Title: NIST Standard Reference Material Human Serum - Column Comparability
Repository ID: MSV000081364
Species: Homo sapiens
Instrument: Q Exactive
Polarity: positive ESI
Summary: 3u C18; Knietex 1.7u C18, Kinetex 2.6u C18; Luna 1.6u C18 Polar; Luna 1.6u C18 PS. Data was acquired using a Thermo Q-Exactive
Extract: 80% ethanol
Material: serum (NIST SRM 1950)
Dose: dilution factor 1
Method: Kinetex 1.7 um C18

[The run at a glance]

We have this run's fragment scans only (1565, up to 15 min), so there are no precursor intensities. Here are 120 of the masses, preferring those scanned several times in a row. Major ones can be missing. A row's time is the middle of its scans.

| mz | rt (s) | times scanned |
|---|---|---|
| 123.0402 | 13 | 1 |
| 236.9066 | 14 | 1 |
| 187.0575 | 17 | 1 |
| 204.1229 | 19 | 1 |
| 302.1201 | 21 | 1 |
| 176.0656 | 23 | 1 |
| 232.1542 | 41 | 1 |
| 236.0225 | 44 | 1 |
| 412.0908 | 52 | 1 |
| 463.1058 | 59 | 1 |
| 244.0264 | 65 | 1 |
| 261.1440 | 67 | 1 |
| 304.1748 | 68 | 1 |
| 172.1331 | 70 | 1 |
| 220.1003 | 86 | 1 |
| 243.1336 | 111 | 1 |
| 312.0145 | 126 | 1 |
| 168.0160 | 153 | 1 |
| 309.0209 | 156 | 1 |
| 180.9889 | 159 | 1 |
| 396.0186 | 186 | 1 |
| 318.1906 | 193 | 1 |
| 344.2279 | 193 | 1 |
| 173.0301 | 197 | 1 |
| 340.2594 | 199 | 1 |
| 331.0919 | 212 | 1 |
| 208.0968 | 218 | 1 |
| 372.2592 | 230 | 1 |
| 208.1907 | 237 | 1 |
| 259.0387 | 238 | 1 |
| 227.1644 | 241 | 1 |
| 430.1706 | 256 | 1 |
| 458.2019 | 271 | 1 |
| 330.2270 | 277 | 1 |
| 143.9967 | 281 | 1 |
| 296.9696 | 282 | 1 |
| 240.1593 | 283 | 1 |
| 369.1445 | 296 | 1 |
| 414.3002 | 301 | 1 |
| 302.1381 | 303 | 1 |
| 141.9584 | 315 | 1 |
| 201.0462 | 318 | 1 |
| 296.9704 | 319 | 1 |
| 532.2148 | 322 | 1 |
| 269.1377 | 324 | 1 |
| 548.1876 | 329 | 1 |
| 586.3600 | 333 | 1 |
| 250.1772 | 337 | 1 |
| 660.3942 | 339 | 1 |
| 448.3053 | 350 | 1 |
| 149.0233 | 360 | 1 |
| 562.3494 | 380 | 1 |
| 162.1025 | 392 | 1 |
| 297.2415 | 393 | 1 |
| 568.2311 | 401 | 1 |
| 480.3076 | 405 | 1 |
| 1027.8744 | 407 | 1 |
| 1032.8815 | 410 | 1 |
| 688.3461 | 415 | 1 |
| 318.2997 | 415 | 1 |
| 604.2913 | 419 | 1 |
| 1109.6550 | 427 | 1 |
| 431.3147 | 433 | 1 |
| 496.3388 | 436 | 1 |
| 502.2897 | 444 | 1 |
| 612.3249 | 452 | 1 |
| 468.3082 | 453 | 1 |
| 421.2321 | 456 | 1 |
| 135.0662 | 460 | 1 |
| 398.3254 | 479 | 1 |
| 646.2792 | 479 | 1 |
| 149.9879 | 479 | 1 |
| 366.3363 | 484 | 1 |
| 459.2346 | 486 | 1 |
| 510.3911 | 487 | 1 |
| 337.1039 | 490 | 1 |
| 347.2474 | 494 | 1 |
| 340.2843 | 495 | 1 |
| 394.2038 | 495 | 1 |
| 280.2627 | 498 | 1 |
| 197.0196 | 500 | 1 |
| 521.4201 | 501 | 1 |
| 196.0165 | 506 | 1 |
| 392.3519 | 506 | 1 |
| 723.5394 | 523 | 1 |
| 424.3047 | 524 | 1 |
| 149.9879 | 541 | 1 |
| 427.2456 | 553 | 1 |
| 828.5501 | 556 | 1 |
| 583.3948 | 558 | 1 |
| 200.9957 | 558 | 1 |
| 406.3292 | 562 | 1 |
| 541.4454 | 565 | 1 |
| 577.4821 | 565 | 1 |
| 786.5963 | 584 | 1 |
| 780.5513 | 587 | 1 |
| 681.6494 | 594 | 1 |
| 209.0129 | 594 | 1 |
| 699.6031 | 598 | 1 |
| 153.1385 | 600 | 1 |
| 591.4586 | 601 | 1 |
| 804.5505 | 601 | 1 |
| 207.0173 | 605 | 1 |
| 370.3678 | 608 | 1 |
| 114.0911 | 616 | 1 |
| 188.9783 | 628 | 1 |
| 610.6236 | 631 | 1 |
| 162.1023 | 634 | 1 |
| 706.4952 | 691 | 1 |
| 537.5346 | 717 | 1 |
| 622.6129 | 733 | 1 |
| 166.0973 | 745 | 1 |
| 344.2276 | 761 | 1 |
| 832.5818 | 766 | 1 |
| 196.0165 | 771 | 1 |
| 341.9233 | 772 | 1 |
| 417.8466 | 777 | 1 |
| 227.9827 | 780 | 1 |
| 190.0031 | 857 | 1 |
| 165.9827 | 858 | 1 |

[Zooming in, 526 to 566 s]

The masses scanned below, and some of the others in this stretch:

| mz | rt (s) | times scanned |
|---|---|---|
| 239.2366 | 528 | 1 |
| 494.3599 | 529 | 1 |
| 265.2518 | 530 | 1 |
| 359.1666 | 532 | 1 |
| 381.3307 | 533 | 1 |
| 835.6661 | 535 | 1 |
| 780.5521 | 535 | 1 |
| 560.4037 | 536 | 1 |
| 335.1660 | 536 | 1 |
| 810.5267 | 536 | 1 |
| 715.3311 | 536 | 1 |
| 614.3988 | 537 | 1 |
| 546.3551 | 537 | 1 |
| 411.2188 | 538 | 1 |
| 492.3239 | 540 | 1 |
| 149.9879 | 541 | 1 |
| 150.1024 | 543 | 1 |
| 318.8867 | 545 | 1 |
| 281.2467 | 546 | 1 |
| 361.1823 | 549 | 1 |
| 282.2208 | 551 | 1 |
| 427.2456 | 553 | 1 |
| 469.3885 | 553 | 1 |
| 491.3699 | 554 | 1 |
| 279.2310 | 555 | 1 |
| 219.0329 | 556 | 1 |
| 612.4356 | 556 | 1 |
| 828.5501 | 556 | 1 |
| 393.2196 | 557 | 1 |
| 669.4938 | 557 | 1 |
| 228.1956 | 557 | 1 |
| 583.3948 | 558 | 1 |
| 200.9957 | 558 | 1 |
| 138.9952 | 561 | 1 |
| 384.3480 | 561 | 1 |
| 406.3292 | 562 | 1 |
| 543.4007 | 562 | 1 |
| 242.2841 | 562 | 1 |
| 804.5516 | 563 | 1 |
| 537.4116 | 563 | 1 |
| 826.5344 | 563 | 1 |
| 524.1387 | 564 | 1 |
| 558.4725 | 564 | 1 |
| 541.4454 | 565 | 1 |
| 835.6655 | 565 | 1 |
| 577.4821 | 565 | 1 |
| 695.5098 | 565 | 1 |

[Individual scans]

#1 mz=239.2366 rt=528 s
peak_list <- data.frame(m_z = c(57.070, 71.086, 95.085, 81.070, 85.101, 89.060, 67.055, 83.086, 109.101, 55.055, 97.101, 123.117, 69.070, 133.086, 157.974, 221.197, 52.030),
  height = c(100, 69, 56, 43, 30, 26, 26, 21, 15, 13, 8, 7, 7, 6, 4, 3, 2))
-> Composition C16H31O+; not identified further.
Annotated peaks: 55.055: C4H7+ loss of C12H24O | 57.070: C4H9+ loss of C12H22O | 67.055: C5H7+ loss of C11H24O | 69.070: C5H9+ loss of C11H22O | 71.086: C5H11+ loss of C11H20O | 81.070: C6H9+ loss of C10H22O | 83.086: C6H11+ loss of C10H20O | 85.101: C6H13+ loss of C10H18O | 95.085: C7H11+ loss of C9H20O | 97.101: C7H13+ loss of C9H18O | 109.101: C8H13+ loss of C8H18O | 123.117: C9H15+ loss of C7H16O

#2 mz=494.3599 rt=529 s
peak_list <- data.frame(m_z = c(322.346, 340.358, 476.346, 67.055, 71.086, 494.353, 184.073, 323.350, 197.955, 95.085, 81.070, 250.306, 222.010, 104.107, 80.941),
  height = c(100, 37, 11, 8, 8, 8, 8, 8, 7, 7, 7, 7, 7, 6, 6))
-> [M+H]+ of LPE O-20:1, C25H52NO6P.
Annotated peaks: 67.055: C5H7+ | 71.086: C5H11+ | 81.070: C6H9+ | 95.085: C7H11+ | 104.107: C5H14NO+ | 184.073: C5H15NO4P+ | 322.346: C22H44N+ loss of C3H9O6P | 340.358: C22H46NO+ loss of C3H7O5P

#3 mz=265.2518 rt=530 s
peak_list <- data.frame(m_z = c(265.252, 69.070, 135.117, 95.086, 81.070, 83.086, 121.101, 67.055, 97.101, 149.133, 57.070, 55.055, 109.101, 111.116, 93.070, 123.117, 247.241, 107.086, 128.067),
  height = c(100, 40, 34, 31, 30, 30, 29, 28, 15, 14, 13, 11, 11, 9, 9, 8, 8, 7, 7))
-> Composition C18H33O+; not identified further.
Annotated peaks: 55.055: C4H7+ | 57.070: C4H9+ | 67.055: C5H7+ loss of C13H26O | 69.070: C5H9+ loss of C13H24O | 81.070: C6H9+ loss of C12H24O | 83.086: C6H11+ loss of C12H22O | 93.070: C7H9+ loss of C11H24O | 95.086: C7H11+ loss of C11H22O | 97.101: C7H13+ loss of C11H20O | 107.086: C8H11+ loss of C10H22O | 109.101: C8H13+ loss of C10H20O | 111.116: C8H15+ loss of C10H18O | 121.101: C9H13+ loss of C9H20O | 123.117: C9H15+ loss of C9H18O | 135.117: C10H15+ loss of C8H18O | 149.133: C11H17+ loss of C7H16O | 265.252: C18H33O+ (precursor)

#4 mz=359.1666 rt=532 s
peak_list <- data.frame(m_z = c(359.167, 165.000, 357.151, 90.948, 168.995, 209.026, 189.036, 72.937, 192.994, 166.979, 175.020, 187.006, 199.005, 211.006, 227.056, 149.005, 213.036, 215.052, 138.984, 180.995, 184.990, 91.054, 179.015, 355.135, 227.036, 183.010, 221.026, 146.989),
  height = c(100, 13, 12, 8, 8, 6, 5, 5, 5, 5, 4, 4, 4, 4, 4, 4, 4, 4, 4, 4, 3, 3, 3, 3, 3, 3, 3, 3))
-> Likely iron adduct ion: FeC17H34NOCl+.

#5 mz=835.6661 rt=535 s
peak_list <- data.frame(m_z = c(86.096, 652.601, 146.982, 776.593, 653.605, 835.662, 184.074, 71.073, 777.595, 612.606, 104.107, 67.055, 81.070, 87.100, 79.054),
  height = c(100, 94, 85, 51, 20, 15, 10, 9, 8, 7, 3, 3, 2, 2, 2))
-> [M+Na]+ of SM 42:2;O2, C47H93N2O6P.
Annotated peaks: 86.096: C5H12N+ | 146.982: C2H5NaO4P+ | 776.593: C44H84NNaO6P+ loss of C3H9N | 835.662: C47H93N2NaO6P+ (precursor)

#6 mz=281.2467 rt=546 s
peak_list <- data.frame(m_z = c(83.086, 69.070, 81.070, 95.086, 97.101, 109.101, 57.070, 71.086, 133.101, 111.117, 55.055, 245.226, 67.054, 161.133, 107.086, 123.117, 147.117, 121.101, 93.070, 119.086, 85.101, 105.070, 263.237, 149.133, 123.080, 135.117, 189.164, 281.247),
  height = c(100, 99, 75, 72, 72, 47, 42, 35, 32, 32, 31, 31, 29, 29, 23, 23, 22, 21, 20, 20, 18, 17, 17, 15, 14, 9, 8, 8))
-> Composition C18H33O2+; not identified further.
Annotated peaks: 55.055: C4H7+ | 57.070: C4H9+ | 67.054: C5H7+ | 69.070: C5H9+ | 71.086: C5H11+ | 81.070: C6H9+ | 83.086: C6H11+ loss of C12H22O2 | 85.101: C6H13+ loss of C12H20O2 | 93.070: C7H9+ loss of C11H24O2 | 95.086: C7H11+ loss of C11H22O2 | 97.101: C7H13+ loss of C11H20O2 | 105.070: C8H9+ | 107.086: C8H11+ loss of C10H22O2 | 109.101: C8H13+ loss of C10H20O2 | 111.117: C8H15+ loss of C10H18O2 | 119.086: C9H11+ | 121.101: C9H13+ loss of C9H20O2 | 123.080: C8H11O+ loss of C10H22O | 123.117: C9H15+ loss of C9H18O2 | 133.101: C10H13+ | 135.117: C10H15+ loss of C8H18O2 | 147.117: C11H15+ | 149.133: C11H17+ loss of C7H16O2 | 245.226: C18H29+ loss of 2 H2O | 263.237: C18H31O+ loss of H2O | 281.247: C18H33O2+ (precursor)

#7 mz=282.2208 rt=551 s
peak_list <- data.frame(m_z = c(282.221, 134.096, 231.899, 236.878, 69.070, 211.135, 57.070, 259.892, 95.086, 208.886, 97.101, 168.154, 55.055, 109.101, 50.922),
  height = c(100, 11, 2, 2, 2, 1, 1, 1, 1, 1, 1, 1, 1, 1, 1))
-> Composition C20H28N+; not identified further.
Structure candidates for C20H27N [M+H]+, most likely first: DBDPA, CC(C)(C)c1ccc(Nc2ccc(C(C)(C)C)cc2)cc1, p=0.09 | N-phenyl-4-(2,4,4-trimethylpentan-2-yl)aniline, CC(C)(C)CC(C)(C)c1ccc(Nc2ccccc2)cc1, p=0.05 | none of these, p=0.86
Annotated peaks: 55.055: C4H7+ | 57.070: C4H9+ | 69.070: C5H9+ | 95.086: C7H11+ loss of C13H17N | 97.101: C7H13+ loss of C13H15N | 109.101: C8H13+ loss of C12H15N | 134.096: C9H12N+ loss of C11H16 | 211.135: C15H17N+• | 282.221: C20H28N+ (precursor)

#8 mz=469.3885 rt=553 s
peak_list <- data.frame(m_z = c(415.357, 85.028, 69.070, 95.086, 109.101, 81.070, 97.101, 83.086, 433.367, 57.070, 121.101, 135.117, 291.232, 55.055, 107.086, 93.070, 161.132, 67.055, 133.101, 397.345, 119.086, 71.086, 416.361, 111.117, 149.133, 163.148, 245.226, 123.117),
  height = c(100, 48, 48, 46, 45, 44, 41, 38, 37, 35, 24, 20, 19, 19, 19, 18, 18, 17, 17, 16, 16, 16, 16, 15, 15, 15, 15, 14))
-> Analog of MG 24:1; mass difference +27.9949, +CO. 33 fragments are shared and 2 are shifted. Formula C28H52O5, [M+H]+. Treat the relationship as a lead only.
Annotated peaks: 55.055: C4H7+ | 57.070: C4H9+ | 67.055: C5H7+ | 69.070: C5H9+ | 71.086: C5H11+ | 81.070: C6H9+ | 83.086: C6H11+ | 85.028: C4H5O2+ | 93.070: C7H9+ | 95.086: C7H11+ | 97.101: C7H13+ | 107.086: C8H11+ | 109.101: C8H13+ | 111.117: C8H15+ | 119.086: C9H11+ | 121.101: C9H13+ | 123.117: C9H15+ | 133.101: C10H13+ | 135.117: C10H15+ | 149.133: C11H17+ | 161.132: C12H17+ | 163.148: C12H19+

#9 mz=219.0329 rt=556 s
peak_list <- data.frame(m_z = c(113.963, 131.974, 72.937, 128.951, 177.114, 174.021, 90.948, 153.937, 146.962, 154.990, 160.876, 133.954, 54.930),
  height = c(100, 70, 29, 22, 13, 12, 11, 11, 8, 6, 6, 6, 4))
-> Reads as inorganic or metal-containing ion.

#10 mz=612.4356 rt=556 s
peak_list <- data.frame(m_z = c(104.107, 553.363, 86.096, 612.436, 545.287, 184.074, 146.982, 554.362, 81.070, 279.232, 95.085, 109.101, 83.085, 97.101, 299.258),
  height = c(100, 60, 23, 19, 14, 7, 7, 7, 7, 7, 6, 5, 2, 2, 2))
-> Tentative composition C32H64NNaO6P+. This ion alone may not settle the call.
Annotated peaks: 81.070: C6H9+ | 86.096: C5H12N+ | 95.085: C7H11+ | 104.107: C5H14NO+ | 109.101: C8H13+ | 146.982: C2H5NaO4P+ | 279.232: C18H31O2+ | 553.363: C29H55NaO6P+ loss of C3H9N | 612.436: C32H64NNaO6P+ (precursor)

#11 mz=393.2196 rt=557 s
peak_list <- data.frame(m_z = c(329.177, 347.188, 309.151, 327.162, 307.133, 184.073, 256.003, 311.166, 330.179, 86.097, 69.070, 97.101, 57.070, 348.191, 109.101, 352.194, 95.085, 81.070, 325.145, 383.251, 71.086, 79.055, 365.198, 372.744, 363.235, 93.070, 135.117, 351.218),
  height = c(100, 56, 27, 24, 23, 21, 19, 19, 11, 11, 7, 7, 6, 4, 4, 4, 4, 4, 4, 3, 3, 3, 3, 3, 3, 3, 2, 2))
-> Fragments with one fitting formula: 97.101 C7H13+, 86.097 C5H12N+, 69.070 C5H9+, 57.070 C4H9+. Formula: undetermined. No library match.

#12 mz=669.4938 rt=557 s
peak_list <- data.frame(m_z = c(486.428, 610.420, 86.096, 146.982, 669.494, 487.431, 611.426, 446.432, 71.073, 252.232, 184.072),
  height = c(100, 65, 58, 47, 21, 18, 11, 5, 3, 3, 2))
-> Tentative composition C35H71N2NaO6P+. Class: Sphingolipids.
Annotated peaks: 86.096: C5H12N+ | 146.982: C2H5NaO4P+ | 446.432: C28H57NNaO+ | 486.428: C30H57NNaO2+ loss of C5H14NO4P | 610.420: C32H62NNaO6P+ loss of C3H9N | 669.494: C35H71N2NaO6P+ (precursor)

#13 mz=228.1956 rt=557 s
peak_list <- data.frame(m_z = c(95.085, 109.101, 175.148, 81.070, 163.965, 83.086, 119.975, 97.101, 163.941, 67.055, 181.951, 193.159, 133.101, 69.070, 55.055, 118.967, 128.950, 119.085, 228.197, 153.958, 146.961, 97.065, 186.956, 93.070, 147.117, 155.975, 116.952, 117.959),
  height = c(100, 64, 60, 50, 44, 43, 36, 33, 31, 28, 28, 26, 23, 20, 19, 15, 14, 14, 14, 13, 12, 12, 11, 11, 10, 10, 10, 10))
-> Composition C13H26NO2+; not identified further.
Annotated peaks: 55.055: C4H7+ loss of C9H19NO2 | 67.055: C5H7+ loss of C8H19NO2 | 69.070: C5H9+ loss of C8H17NO2 | 81.070: C6H9+ loss of C7H17NO2 | 83.086: C6H11+ loss of C7H15NO2 | 93.070: C7H9+ | 95.085: C7H11+ loss of C6H15NO2 | 97.065: C6H9O+ loss of C7H17NO | 97.101: C7H13+ loss of C6H13NO2 | 109.101: C8H13+ loss of C5H13NO2 | 119.085: C9H11+ | 133.101: C10H13+ | 147.117: C11H15+ | 175.148: C13H19+ loss of 2 H2O + NH3 | 193.159: C13H21O+ loss of H2O + NH3 | 228.197: C13H26NO2+ (precursor)

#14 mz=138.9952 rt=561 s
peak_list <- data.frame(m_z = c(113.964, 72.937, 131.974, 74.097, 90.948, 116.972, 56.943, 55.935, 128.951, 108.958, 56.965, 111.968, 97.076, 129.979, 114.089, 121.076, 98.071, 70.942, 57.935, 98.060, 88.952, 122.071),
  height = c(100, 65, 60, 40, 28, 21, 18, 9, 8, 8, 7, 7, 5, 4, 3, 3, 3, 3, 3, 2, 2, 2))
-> Reads as inorganic or metal-containing ion.

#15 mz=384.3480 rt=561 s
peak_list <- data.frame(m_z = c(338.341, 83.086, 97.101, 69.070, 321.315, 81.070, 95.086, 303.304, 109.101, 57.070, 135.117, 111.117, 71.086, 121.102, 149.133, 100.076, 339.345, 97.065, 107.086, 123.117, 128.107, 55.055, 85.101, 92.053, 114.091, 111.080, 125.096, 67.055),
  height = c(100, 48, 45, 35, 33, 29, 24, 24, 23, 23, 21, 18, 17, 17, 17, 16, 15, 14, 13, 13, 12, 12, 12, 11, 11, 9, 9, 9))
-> Ion C23H46NO3+, likely [M+H]+ of C23H45NO3; structure open.
Annotated peaks: 55.055: C4H7+ | 57.070: C4H9+ | 67.055: C5H7+ | 69.070: C5H9+ | 71.086: C5H11+ | 81.070: C6H9+ | 83.086: C6H11+ | 85.101: C6H13+ | 95.086: C7H11+ | 97.065: C6H9O+ | 97.101: C7H13+ | 100.076: C5H10NO+ | 107.086: C8H11+ | 109.101: C8H13+ | 111.080: C7H11O+ | 111.117: C8H15+ | 114.091: C6H12NO+ | 121.102: C9H13+ | 123.117: C9H15+ | 125.096: C8H13O+ | 128.107: C7H14NO+ | 135.117: C10H15+ | 149.133: C11H17+ | 303.304: C22H39+ | 321.315: C22H41O+ loss of CH5NO2 | 338.341: C22H44NO+ loss of CH2O2

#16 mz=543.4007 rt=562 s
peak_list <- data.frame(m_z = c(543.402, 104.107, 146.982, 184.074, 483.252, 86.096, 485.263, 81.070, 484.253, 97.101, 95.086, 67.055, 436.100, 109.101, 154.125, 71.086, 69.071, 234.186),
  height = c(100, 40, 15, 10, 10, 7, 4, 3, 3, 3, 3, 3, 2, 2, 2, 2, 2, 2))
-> Fragments with one fitting formula: 109.101 C8H13+, 104.107 C5H14NO+, 97.101 C7H13+, 95.086 C7H11+, 86.096 C5H12N+, 81.070 C6H9+, 67.055 C5H7+. Possible markers: 104.107 (choline). Formula: undetermined. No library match.

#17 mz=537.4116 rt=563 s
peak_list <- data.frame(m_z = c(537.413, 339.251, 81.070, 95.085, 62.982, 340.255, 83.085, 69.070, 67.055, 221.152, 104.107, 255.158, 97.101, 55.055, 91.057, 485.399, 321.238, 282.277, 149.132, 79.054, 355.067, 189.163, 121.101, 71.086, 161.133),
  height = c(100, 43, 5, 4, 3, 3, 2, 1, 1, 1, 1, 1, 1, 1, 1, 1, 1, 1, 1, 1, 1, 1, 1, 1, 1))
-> Fragments with one fitting formula: 95.085 C7H11+, 81.070 C6H9+. Formula: undetermined. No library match.

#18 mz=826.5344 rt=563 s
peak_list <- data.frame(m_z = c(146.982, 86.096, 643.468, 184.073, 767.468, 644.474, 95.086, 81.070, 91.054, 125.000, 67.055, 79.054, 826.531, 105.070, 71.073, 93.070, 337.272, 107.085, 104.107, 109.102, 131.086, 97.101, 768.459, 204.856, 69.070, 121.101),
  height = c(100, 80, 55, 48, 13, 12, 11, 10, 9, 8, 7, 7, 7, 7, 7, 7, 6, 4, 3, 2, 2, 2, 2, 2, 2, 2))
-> Ion C46H78NNaO8P+, likely [M+Na]+ of C46H78NO8P; structure open.
Annotated peaks: 67.055: C5H7+ | 79.054: C6H7+ | 81.070: C6H9+ | 86.096: C5H12N+ | 91.054: C7H7+ | 93.070: C7H9+ | 95.086: C7H11+ | 105.070: C8H9+ | 146.982: C2H5NaO4P+ | 826.531: C46H78NNaO8P+ (precursor)

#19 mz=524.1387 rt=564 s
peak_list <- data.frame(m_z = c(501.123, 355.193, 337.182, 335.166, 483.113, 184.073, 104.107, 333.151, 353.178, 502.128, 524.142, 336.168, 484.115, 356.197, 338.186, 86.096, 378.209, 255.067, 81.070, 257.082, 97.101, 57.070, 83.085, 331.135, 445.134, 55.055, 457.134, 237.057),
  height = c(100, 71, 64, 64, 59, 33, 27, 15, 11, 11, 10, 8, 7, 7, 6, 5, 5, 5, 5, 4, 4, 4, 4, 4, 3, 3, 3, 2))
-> Fragments with one fitting formula: 104.107 C5H14NO+, 86.096 C5H12N+. Possible markers: 104.107 (choline). Formula: undetermined. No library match.

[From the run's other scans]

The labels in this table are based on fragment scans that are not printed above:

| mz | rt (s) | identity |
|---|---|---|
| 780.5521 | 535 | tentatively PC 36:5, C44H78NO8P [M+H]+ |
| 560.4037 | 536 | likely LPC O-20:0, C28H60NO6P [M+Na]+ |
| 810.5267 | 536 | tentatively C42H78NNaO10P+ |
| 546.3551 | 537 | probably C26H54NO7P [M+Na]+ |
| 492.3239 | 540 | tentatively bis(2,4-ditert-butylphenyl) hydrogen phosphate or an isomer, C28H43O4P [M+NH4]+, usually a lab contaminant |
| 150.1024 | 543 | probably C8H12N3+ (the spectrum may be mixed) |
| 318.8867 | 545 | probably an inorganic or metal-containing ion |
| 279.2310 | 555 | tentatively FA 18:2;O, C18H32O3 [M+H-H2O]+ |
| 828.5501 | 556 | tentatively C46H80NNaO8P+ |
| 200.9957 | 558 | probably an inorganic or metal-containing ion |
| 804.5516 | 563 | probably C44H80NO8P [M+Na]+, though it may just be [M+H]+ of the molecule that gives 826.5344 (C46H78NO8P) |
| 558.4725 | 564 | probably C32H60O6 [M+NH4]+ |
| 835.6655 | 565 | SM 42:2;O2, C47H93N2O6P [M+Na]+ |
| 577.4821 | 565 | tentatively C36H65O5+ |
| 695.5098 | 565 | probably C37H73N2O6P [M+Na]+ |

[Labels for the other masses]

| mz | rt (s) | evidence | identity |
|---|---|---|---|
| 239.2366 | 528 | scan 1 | C16H31O+ |
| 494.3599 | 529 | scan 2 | LPE O-20:1, C25H52NO6P [M+H]+ |
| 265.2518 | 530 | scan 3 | C18H33O+ |
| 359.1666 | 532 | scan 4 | probably an iron adduct ion |
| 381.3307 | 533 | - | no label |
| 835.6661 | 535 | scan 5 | SM 42:2;O2, C47H93N2O6P [M+Na]+ |
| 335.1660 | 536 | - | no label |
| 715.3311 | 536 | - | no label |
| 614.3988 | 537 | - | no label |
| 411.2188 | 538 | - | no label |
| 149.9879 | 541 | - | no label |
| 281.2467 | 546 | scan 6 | C18H33O2+ |
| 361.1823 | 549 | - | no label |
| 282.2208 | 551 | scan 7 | C20H28N+ |
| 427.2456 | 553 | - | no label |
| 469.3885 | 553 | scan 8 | probably C28H52O5 [M+H]+ |
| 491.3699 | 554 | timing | probably [M+Na]+ of the molecule that gives 469.3885 (C28H52O5) |
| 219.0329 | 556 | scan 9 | probably an inorganic or metal-containing ion |
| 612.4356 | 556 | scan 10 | tentatively C32H64NNaO6P+ |
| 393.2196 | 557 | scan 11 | no label |
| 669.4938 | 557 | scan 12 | tentatively C35H71N2NaO6P+ |
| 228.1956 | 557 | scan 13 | C13H26NO2+ |
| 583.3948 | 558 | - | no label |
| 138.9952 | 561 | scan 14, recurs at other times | probably an inorganic or metal-containing ion (perhaps background, or a peak's tail) |
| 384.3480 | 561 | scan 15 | probably C23H45NO3 [M+H]+ |
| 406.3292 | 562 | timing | probably [M+Na]+ of the molecule that gives 384.3480 (C23H45NO3) |
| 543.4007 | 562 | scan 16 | no label |
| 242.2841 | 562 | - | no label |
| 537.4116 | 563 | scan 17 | no label |
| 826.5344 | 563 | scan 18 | probably C46H78NO8P [M+Na]+ |
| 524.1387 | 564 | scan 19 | no label |
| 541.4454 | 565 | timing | probably [M+H]+ of the molecule that gives 558.4725 (C32H60O6) |

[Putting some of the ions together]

- At 553 s, 2 masses probably come from one molecule, C28H52O5: 469.3885 [M+H]+ and 491.3699 [M+Na]+.
- At 561 s, 2 masses probably come from one molecule, C23H45NO3: 384.3480 [M+H]+ and 406.3292 [M+Na]+.
- At 564 s, 2 masses probably come from one molecule, C32H60O6: 558.4725 [M+NH4]+ and 541.4454 [M+H]+.